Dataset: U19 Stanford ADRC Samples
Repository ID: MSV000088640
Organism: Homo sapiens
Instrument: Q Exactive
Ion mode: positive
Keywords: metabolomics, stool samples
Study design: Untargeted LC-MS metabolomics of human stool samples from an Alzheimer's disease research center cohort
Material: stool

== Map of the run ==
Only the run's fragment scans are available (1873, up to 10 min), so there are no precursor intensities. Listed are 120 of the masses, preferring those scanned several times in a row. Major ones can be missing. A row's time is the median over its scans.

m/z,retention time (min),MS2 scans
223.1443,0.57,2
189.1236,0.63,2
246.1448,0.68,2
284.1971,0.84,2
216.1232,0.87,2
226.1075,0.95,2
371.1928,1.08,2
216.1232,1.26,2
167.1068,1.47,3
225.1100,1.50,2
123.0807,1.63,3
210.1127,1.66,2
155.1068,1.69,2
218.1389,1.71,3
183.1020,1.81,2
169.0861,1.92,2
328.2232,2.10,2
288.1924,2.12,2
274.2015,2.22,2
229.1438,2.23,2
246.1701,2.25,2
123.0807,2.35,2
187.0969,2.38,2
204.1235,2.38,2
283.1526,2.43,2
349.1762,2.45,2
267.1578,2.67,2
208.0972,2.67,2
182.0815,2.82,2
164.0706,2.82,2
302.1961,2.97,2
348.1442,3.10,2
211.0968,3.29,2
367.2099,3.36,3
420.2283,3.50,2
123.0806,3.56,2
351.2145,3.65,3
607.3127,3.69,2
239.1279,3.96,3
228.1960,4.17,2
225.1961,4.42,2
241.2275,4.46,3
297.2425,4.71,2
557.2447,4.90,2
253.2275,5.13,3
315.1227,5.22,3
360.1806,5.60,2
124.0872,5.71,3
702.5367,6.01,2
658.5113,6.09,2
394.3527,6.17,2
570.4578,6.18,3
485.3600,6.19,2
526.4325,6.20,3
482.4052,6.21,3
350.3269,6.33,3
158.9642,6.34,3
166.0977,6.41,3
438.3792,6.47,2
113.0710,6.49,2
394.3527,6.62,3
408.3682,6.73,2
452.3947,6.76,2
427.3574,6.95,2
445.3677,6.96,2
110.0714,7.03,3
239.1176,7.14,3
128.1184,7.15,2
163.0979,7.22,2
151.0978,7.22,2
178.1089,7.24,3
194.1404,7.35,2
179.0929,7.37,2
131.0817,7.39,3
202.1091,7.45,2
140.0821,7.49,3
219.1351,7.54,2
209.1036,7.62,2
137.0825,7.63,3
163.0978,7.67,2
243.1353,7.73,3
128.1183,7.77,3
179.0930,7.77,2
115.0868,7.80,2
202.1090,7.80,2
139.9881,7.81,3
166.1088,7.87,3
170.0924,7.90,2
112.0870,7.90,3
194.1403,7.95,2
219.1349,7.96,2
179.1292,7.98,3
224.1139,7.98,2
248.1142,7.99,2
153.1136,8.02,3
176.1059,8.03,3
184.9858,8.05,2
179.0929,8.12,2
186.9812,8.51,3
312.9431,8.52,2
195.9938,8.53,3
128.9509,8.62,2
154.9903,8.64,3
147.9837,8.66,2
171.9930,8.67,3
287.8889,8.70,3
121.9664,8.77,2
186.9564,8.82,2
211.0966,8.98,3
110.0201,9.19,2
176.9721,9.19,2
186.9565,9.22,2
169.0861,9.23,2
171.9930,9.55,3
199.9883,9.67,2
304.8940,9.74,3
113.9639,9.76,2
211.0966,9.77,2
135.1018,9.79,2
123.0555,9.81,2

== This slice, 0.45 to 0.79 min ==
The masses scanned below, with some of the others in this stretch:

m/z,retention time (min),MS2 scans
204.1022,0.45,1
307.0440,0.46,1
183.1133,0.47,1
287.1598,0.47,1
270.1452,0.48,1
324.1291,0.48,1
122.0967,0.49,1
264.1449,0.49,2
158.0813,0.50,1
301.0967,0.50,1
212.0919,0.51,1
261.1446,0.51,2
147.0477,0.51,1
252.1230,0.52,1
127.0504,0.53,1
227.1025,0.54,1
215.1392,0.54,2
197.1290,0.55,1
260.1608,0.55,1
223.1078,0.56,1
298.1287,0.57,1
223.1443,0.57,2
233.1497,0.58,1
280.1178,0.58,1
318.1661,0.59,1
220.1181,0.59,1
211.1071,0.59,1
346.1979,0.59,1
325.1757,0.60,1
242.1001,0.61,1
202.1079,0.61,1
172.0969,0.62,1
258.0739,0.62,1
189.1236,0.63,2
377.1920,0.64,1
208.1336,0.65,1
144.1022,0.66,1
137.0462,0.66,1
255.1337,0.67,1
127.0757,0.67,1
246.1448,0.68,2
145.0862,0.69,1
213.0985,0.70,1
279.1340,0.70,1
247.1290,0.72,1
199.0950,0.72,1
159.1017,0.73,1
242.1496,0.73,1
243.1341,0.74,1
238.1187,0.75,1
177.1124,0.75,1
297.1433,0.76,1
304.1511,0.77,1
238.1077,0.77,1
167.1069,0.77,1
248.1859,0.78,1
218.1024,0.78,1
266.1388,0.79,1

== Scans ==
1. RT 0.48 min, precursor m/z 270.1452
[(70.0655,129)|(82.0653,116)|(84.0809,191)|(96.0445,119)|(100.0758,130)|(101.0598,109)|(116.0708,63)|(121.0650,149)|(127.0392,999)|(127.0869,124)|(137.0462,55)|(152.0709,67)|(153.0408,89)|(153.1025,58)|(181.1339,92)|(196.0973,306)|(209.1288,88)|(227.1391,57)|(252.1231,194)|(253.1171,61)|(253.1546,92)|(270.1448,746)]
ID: Likely formula C12H19N3O4 ([M+H]+, ion C12H20N3O4+).
Annotated peaks:
70.0655 C4H8N+
82.0653 C5H8N+
84.0809 C5H10N+
96.0445 C5H6NO+
100.0758 C5H10NO+
101.0598 C5H9O2+
116.0708 C5H10NO2+
121.0650 C8H9O+
127.0392 C6H7O3+
127.0869 C6H11N2O+
152.0709 C8H10NO2+
153.1025 C8H13N2O+
181.1339 C10H17N2O+
196.0973 C10H14NO3+
209.1288 C11H17N2O2+
227.1391 C11H19N2O3+
270.1448 precursor

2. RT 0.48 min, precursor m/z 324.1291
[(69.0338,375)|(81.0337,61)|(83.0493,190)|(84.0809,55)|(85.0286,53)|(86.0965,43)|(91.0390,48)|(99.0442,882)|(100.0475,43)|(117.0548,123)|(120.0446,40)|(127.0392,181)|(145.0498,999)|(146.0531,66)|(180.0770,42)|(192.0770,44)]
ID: Ion formula probably C12H22NO9+.
Annotated peaks:
69.0338 C4H5O+
81.0337 C5H5O+
83.0493 C5H7O+
85.0286 C4H5O2+
91.0390 C3H7O3+
99.0442 C5H7O2+
117.0548 C5H9O3+
127.0392 C6H7O3+
145.0498 C6H9O4+

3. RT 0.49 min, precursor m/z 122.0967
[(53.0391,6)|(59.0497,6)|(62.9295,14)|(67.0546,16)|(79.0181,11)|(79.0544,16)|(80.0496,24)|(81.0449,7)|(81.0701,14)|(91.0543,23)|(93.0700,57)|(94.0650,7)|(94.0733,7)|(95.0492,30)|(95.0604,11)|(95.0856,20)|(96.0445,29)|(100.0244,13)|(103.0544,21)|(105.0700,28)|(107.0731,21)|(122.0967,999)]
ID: Likely formula C8H11N ([M+H]+, ion C8H12N+).
Annotated peaks:
53.0391 C4H5+
67.0546 C5H7+
79.0544 C6H7+
80.0496 C5H6N+
81.0701 C6H9+
91.0543 C7H7+
93.0700 C7H9+
94.0650 C6H8N+
95.0856 C7H11+
105.0700 C8H9+
107.0731 C7H9N+•
122.0967 precursor

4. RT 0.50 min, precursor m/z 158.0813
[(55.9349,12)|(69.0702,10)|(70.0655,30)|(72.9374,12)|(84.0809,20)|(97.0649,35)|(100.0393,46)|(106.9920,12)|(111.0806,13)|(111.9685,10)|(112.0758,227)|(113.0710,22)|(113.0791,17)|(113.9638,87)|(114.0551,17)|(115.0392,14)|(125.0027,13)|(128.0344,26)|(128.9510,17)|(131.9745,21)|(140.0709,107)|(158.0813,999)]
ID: Likely formula C7H11NO3 ([M+H]+, ion C7H12NO3+).
Annotated peaks:
69.0702 C5H9+
70.0655 C4H8N+
84.0809 C5H10N+
97.0649 C6H9O+
100.0393 C4H6NO2+
112.0758 C6H10NO+
114.0551 C5H8NO2+
115.0392 C5H7O3+
128.0344 C5H6NO3+
140.0709 C7H10NO2+
158.0813 precursor

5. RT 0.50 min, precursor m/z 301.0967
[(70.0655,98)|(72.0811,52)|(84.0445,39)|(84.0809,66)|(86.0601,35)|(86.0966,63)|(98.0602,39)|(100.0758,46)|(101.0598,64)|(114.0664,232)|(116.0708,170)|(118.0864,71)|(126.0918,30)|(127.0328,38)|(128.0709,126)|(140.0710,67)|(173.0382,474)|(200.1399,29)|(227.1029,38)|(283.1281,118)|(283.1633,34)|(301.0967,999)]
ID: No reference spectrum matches. Ranked ion formulas (unconfirmed): C11H17N4O4S+ 0.30. By mass alone: 140.0710 C7H10NO2+, 128.0709 C6H10NO2+, 126.0918 C7H12NO+, 118.0864 C5H12NO2+, 116.0708 C5H10NO2+, 114.0664 C4H8N3O+, 101.0598 C5H9O2+, 100.0758 C5H10NO+, 98.0602 C5H8NO+, 86.0966 C5H12N+, 86.0601 C4H8NO+, 84.0809 C5H10N+, 84.0445 C4H6NO+, 72.0811 C4H10N+, 70.0655 C4H8N+.

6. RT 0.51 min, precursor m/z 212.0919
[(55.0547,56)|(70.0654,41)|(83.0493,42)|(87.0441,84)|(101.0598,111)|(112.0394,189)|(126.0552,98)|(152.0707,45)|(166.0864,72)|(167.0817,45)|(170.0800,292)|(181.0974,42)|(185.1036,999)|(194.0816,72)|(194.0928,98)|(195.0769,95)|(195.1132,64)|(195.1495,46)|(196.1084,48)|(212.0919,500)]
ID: Composition C10H14NO4+; not identified further. A better scan would help confirm this.

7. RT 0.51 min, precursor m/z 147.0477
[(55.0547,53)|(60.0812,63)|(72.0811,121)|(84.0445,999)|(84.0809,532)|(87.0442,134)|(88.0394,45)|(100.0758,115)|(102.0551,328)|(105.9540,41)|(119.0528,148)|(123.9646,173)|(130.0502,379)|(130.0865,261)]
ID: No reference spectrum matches. No confident formula. Losses from the precursor: CO to 119.0528. By mass alone: 87.0442 C4H7O2+, 84.0445 C4H6NO+, 55.0547 C4H7+.

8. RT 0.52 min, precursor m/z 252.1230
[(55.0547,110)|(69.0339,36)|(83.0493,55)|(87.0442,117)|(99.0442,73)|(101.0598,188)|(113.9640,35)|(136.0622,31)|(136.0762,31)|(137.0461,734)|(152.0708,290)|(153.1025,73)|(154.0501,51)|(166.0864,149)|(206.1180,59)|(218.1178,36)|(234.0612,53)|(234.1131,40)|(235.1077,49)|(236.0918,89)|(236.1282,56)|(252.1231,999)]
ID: Composition C13H18NO4+; not identified further.
Annotated peaks:
55.0547 C4H7+
69.0339 C4H5O+
83.0493 C5H7O+
87.0442 C4H7O2+
99.0442 C5H7O2+
101.0598 C5H9O2+
136.0762 C8H10NO+
152.0708 C8H10NO2+
154.0501 C7H8NO3+
166.0864 C9H12NO2+
206.1180 C12H16NO2+
234.1131 C13H16NO3+
236.0918 C12H14NO4+
252.1231 precursor

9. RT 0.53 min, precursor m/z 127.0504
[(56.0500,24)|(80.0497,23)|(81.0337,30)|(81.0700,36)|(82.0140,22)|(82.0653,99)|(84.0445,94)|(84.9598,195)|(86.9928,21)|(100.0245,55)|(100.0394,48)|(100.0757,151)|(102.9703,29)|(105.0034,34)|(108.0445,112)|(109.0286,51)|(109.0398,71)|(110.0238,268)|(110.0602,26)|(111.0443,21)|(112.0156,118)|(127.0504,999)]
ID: Tentatively Thymine, Cc1cnc(O)nc1O (C5H6N2O2, [M+H]+).

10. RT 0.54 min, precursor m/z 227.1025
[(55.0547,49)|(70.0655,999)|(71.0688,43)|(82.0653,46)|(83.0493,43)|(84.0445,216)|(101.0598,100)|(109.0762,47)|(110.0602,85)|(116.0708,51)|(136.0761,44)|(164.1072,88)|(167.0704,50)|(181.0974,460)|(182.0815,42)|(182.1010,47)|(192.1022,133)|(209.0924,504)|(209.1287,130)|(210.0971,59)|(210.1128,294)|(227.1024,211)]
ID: [M+H]+ of C10H14N2O4; probably Cyclo(Pro-Glu), O=C(O)CCC1NC(=O)C2CCCN2C1=O or a near isomer. Class: Carboxylic acids and derivatives.
Annotated peaks:
55.0547 C4H7+
70.0655 C4H8N+
82.0653 C5H8N+
83.0493 C5H7O+
84.0445 C4H6NO+
101.0598 C5H9O2+
109.0762 C6H9N2+
110.0602 C6H8NO+
116.0708 C5H10NO2+
136.0761 C8H10NO+
167.0704 C9H11O3+
181.0974 C9H13N2O2+
182.0815 C9H12NO3+
209.0924 C10H13N2O3+
227.1024 precursor

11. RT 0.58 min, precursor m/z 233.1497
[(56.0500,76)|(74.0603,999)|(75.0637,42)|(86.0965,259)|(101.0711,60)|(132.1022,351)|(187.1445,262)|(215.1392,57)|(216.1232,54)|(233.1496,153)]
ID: Likely formula C10H20N2O4 ([M+H]+, ion C10H21N2O4+). Class: Carboxylic acids and derivatives.
Annotated peaks:
56.0500 C3H6N+
74.0603 C3H8NO+
86.0965 C5H12N+
101.0711 C4H9N2O+
132.1022 C6H14NO2+
187.1445 C9H19N2O2+
215.1392 C10H19N2O3+
216.1232 C10H18NO4+
233.1496 precursor

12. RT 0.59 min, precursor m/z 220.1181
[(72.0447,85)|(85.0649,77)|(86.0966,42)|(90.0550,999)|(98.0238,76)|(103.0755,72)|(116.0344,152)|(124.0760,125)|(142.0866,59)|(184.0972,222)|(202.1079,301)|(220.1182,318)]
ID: Putatively pantothenic acid (C9H17NO5, [M+H]+): CC(C)(CO)C(O)C(=O)NCCC(=O)O.
Annotated peaks:
72.0447 C3H6NO+
85.0649 C5H9O+
86.0966 C5H12N+
90.0550 C3H8NO2+
98.0238 C4H4NO2+
103.0755 C5H11O2+ from *C(O)C(C)(C)CO
116.0344 C4H6NO3+ from *C(=O)NCCC(=O)O
124.0760 C7H10NO+
142.0866 C7H12NO2+
184.0972 C9H14NO3+
202.1079 C9H16NO4+
220.1182 precursor

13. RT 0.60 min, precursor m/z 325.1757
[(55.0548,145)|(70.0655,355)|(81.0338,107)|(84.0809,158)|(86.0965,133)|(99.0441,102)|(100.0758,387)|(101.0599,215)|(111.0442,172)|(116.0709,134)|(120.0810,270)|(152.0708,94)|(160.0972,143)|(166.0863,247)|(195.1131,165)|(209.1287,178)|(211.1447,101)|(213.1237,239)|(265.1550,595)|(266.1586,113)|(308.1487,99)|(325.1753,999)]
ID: Ion formula probably C16H25N2O5+. A better scan would help confirm this.
Annotated peaks:
55.0548 C4H7+
70.0655 C4H8N+
81.0338 C5H5O+
84.0809 C5H10N+
86.0965 C5H12N+
99.0441 C5H7O2+
100.0758 C5H10NO+
101.0599 C5H9O2+
111.0442 C6H7O2+
116.0709 C5H10NO2+
120.0810 C8H10N+
152.0708 C8H10NO2+
160.0972 C7H14NO3+
166.0863 C9H12NO2+
195.1131 C10H15N2O2+
209.1287 C11H17N2O2+
211.1447 C11H19N2O2+
213.1237 C10H17N2O3+
265.1550 C14H21N2O3+
308.1487 C16H22NO5+
325.1753 precursor

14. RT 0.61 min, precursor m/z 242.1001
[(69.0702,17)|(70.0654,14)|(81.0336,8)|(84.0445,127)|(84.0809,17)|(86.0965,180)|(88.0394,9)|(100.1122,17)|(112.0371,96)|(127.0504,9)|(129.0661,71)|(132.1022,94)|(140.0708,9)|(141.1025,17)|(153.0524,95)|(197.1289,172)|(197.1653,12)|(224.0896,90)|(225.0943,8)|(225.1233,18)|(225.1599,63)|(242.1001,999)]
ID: Comes out with scan 12, and together they fit one molecule, C9H17NO5, as [M+H]+ there and [M+Na]+ here. Tentatively pantothenic acid, CC(C)(CO)C(O)C(=O)NCCC(=O)O (C9H17NO5, [M+Na]+).
Annotated peaks:
69.0702 C5H9+
70.0654 C4H8N+
81.0336 C5H5O+
84.0445 C4H6NO+
84.0809 C5H10N+
86.0965 C5H12N+
88.0394 C3H6NO2+
100.1122 C6H14N+
112.0371 C3H7NNaO2+
132.1022 C6H14NO2+
140.0708 C7H10NO2+
153.0524 C6H10NaO3+
224.0896 C9H15NNaO4+
242.1001 precursor
Possible structures for C9H17NO5 [M+Na]+ (probability):
pantothenic acid, CC(C)(CO)C(O)C(=O)NCCC(=O)O 0.60
something else 0.40

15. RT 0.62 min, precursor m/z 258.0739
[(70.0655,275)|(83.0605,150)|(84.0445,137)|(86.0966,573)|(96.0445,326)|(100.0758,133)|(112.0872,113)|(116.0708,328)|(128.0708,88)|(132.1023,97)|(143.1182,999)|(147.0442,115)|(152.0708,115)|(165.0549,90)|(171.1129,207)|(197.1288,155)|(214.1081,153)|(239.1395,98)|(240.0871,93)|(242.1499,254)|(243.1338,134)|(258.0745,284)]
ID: Comes out with scan 12, and together they fit one molecule, C9H17NO5, as [M+H]+ there and [M+K]+ here. Going by this scan only: Composition C12H13NNaO4+; not identified further. Another ion of the same compound would help confirm this.

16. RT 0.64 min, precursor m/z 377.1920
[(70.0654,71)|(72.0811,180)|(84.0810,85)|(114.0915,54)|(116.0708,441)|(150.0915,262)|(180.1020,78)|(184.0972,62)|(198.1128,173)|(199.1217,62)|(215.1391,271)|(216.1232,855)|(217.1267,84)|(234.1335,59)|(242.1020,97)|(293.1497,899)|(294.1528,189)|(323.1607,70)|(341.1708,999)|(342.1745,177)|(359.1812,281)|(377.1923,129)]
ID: Likely formula C16H28N2O8 ([M+H]+, ion C16H29N2O8+). Class: Carboxylic acids and derivatives.
Annotated peaks:
70.0654 C4H8N+
72.0811 C4H10N+
84.0810 C5H10N+
114.0915 C6H12NO+
116.0708 C5H10NO2+
150.0915 C9H12NO+
180.1020 C10H14NO2+
184.0972 C9H14NO3+
198.1128 C10H16NO3+
215.1391 C10H19N2O3+
216.1232 C10H18NO4+
234.1335 C10H20NO5+
242.1020 C11H16NO5+
293.1497 C15H21N2O4+
323.1607 C16H23N2O5+
341.1708 C16H25N2O6+
359.1812 C16H27N2O7+
377.1923 precursor
Possible structures for C16H28N2O8 [M+H]+ (probability):
CC(C)C(NCC(=O)C(O)C(O)C(O)CO)C(=O)N1CCCC1C(=O)O (in silico) 0.09
CC(C)C(NCC1(O)OC(CO)C(O)C1O)C(=O)N1CCCC1C(=O)O (in silico) 0.05
something else 0.86

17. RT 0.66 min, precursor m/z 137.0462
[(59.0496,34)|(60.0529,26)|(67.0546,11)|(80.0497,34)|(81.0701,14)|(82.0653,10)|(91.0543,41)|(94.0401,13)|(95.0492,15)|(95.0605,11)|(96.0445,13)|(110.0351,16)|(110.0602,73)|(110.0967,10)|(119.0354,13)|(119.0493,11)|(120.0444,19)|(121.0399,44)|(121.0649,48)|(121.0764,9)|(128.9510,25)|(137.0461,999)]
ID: Ion formula probably C5H5N4O+. A better scan would help confirm this.

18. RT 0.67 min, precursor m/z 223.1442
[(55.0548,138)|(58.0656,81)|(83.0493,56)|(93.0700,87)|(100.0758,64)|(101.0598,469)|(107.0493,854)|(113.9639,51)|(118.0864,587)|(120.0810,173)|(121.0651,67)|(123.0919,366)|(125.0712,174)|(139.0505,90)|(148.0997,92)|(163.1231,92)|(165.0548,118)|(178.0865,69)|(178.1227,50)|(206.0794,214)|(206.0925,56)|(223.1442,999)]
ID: Ion formula probably C12H19N2O2+.
Annotated peaks:
55.0548 C4H7+
58.0656 C3H8N+
83.0493 C5H7O+
93.0700 C7H9+
100.0758 C5H10NO+
101.0598 C5H9O2+
107.0493 C7H7O+
118.0864 C5H12NO2+
120.0810 C8H10N+
121.0651 C8H9O+
123.0919 C7H11N2+
125.0712 C6H9N2O+
139.0505 C6H7N2O2+
148.0997 C9H12N2+•
163.1231 C10H15N2+
178.0865 C10H12NO2+
178.1227 C11H16NO+
223.1442 precursor

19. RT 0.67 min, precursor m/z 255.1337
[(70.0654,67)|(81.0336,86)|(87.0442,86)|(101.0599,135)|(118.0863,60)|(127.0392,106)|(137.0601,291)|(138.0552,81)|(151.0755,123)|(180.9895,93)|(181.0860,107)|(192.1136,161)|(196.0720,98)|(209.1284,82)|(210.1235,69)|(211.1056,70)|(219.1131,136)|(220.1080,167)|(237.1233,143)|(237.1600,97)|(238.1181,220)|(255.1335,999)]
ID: Ion formula probably C12H19N2O4+. Class: Carboxylic acids and derivatives. A better scan would help confirm this.
Annotated peaks:
70.0654 C4H8N+
81.0336 C5H5O+
87.0442 C4H7O2+
101.0599 C5H9O2+
118.0863 C5H12NO2+
127.0392 C6H7O3+
137.0601 C8H9O2+
138.0552 C7H8NO2+
151.0755 C9H11O2+
181.0860 C10H13O3+
209.1284 C11H17N2O2+
219.1131 C12H15N2O2+
237.1233 C12H17N2O3+
255.1335 precursor

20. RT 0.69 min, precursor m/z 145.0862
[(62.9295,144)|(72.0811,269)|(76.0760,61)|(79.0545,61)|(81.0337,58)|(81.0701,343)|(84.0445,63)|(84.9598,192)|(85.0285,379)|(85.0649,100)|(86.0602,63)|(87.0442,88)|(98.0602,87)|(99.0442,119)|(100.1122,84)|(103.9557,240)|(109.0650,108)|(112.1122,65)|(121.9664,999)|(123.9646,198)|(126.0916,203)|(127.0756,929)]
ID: Likely formula C7H12O3 ([M+H]+, ion C7H13O3+). Much of the strong signal is not assigned to this ion.

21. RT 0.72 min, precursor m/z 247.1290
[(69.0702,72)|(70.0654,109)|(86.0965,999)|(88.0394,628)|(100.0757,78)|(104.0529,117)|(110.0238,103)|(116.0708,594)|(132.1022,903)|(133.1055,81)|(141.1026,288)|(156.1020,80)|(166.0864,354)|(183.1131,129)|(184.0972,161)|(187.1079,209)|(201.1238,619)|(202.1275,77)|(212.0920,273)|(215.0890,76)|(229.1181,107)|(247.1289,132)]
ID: Likely formula C10H18N2O5 ([M+H]+, ion C10H19N2O5+). Class: Carboxylic acids and derivatives.
Annotated peaks:
69.0702 C5H9+
70.0654 C4H8N+
86.0965 C5H12N+
88.0394 C3H6NO2+
100.0757 C5H10NO+
110.0238 C5H4NO2+
116.0708 C5H10NO2+
132.1022 C6H14NO2+
141.1026 C7H13N2O+
156.1020 C8H14NO2+
166.0864 C9H12NO2+
183.1131 C9H15N2O2+
184.0972 C9H14NO3+
187.1079 C8H15N2O3+
201.1238 C9H17N2O3+
212.0920 C10H14NO4+
229.1181 C10H17N2O4+
247.1289 precursor

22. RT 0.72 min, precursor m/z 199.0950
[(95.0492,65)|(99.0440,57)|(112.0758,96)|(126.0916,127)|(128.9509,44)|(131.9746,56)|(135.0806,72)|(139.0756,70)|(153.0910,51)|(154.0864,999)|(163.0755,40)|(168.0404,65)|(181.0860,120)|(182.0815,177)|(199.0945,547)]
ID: Ion formula probably C8H16NaO4+. Another ion of the same compound would help confirm this. Much of the strong signal is not assigned to this ion.

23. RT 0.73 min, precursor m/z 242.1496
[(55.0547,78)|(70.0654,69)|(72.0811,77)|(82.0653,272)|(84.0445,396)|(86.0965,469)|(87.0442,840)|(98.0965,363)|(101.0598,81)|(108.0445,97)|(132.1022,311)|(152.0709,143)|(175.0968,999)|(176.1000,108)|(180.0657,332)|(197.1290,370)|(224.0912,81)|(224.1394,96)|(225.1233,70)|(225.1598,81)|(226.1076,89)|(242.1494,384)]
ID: Ion formula probably C11H20N3O3+. A better scan would help confirm this.
Annotated peaks:
55.0547 C4H7+
70.0654 C4H8N+
72.0811 C4H10N+
82.0653 C5H8N+
84.0445 C4H6NO+
86.0965 C5H12N+
87.0442 C4H7O2+
98.0965 C6H12N+
101.0598 C5H9O2+
108.0445 C6H6NO+
132.1022 C6H14NO2+
152.0709 C8H10NO2+
197.1290 C10H17N2O2+
224.1394 C11H18N3O2+
225.1233 C11H17N2O3+
242.1494 precursor

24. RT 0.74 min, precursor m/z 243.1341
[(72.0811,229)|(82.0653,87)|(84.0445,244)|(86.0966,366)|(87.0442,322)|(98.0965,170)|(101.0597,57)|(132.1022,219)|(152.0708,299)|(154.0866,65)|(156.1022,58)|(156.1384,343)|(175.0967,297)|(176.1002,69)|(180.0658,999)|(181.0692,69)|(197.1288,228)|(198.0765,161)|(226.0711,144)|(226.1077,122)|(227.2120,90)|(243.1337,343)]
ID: Likely formula C11H18N2O4 ([M+H]+, ion C11H19N2O4+). A better scan would help confirm this.
Annotated peaks:
72.0811 C4H10N+
82.0653 C5H8N+
84.0445 C4H6NO+
86.0966 C5H12N+
87.0442 C4H7O2+
98.0965 C6H12N+
101.0597 C5H9O2+
132.1022 C6H14NO2+
152.0708 C8H10NO2+
154.0866 C8H12NO2+
156.1022 C8H14NO2+
156.1384 C9H18NO+
175.0967 C8H15O4+
180.0658 C9H10NO3+
197.1288 C10H17N2O2+
198.0765 C9H12NO4+
226.1077 C11H16NO4+
243.1337 precursor

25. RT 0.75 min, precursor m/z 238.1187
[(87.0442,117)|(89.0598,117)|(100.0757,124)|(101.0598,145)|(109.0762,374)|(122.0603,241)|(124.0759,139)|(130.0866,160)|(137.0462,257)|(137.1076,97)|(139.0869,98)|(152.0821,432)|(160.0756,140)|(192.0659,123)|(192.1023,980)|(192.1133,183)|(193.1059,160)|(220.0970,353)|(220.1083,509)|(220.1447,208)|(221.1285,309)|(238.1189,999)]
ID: Composition C11H16N3O3+; not identified further.
Annotated peaks:
87.0442 C4H7O2+
100.0757 C5H10NO+
101.0598 C5H9O2+
109.0762 C6H9N2+
122.0603 C7H8NO+
124.0759 C7H10NO+
130.0866 C6H12NO2+
137.1076 C8H13N2+
139.0869 C7H11N2O+
152.0821 C7H10N3O+
160.0756 C10H10NO+
192.0659 C10H10NO3+
192.1133 C10H14N3O+
220.1083 C11H14N3O2+
238.1189 precursor

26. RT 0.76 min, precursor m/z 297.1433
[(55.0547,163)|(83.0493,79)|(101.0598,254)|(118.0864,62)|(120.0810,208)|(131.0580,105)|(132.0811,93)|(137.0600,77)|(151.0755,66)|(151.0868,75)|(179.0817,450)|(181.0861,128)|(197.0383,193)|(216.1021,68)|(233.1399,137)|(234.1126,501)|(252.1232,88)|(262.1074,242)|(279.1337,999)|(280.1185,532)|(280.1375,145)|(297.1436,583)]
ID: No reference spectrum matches. No confident formula. Losses from the precursor: H2O to 279.1337, H2O + NH3 to 262.1074. By mass alone: 151.0868 C8H11N2O+, 132.0811 C9H10N+, 120.0810 C8H10N+, 118.0864 C5H12NO2+, 101.0598 C5H9O2+, 83.0493 C5H7O+, 55.0547 C4H7+.

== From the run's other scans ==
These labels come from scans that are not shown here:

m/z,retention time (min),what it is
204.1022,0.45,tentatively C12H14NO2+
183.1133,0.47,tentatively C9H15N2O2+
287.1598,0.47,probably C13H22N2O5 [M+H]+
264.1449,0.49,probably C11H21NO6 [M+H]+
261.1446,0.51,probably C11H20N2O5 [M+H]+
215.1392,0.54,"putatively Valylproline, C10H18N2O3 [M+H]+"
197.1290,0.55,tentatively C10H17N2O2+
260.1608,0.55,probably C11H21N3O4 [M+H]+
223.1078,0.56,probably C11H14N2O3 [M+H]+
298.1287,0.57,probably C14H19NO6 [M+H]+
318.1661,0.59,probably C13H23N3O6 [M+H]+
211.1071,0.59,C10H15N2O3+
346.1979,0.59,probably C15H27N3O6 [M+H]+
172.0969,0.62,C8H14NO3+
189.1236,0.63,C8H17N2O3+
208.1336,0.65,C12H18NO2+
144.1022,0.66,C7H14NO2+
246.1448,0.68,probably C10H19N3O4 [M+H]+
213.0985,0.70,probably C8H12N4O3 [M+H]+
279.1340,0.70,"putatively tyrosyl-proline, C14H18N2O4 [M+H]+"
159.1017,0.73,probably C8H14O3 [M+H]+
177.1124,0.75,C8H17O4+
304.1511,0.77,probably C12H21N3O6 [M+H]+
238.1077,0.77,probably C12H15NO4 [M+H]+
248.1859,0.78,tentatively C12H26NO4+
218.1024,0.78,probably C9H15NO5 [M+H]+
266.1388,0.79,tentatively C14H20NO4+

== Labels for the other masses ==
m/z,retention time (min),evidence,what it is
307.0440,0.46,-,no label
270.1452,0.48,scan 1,probably C12H19N3O4 [M+H]+
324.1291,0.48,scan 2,tentatively C12H22NO9+
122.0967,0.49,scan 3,probably C8H11N [M+H]+
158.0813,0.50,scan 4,probably C7H11NO3 [M+H]+
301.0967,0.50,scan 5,no label
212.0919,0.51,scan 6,probably C10H14NO4+
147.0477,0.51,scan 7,no label
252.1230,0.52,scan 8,C13H18NO4+
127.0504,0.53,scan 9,"tentatively Thymine, C5H6N2O2 [M+H]+"
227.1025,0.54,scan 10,"likely Cyclo(Pro-Glu) or an isomer, C10H14N2O4 [M+H]+"
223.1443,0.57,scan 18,tentatively C12H19N2O2+
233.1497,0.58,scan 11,probably C10H20N2O4 [M+H]+
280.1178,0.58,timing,probably [M+H-H2O]+ of the molecule that gives 298.1287 (C14H19NO6)
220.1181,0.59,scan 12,"putatively pantothenic acid, C9H17NO5 [M+H]+"
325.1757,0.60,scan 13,tentatively C16H25N2O5+
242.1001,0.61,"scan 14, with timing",probably [M+Na]+ of the molecule that gives 220.1181 (putatively pantothenic acid)
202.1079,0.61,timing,probably [M+H-H2O]+ of the molecule that gives 220.1181 (putatively pantothenic acid)
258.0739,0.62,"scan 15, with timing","probably C12H13NNaO4+, though it may just be [M+K]+ of the molecule that gives 220.1181 (putatively pantothenic acid)"
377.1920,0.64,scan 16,probably C16H28N2O8 [M+H]+
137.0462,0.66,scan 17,tentatively C5H5N4O+
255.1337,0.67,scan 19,tentatively C12H19N2O4+
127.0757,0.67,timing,probably [M+H-H2O]+ of the molecule that gives 145.0862 (C7H12O3)
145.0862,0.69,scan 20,probably C7H12O3 [M+H]+ (the spectrum may be mixed)
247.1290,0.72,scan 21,probably C10H18N2O5 [M+H]+
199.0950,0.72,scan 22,tentatively C8H16NaO4+ (the spectrum may be mixed)
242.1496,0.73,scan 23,tentatively C11H20N3O3+
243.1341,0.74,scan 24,probably C11H18N2O4 [M+H]+
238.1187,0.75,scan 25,C11H16N3O3+
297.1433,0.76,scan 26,no label
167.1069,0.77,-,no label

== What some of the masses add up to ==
- At 0.57 min, 2 masses probably come from one molecule, C14H19NO6: 298.1287 [M+H]+ and 280.1178 [M+H-H2O]+.
- At 0.59 min, 3 masses probably come from one molecule, putatively pantothenic acid (C9H17NO5): 220.1181 [M+H]+, 242.1001 [M+Na]+ and 202.1079 [M+H-H2O]+.
- At 0.69 min, 2 masses probably come from one molecule, C7H12O3: 145.0862 [M+H]+ and 127.0757 [M+H-H2O]+.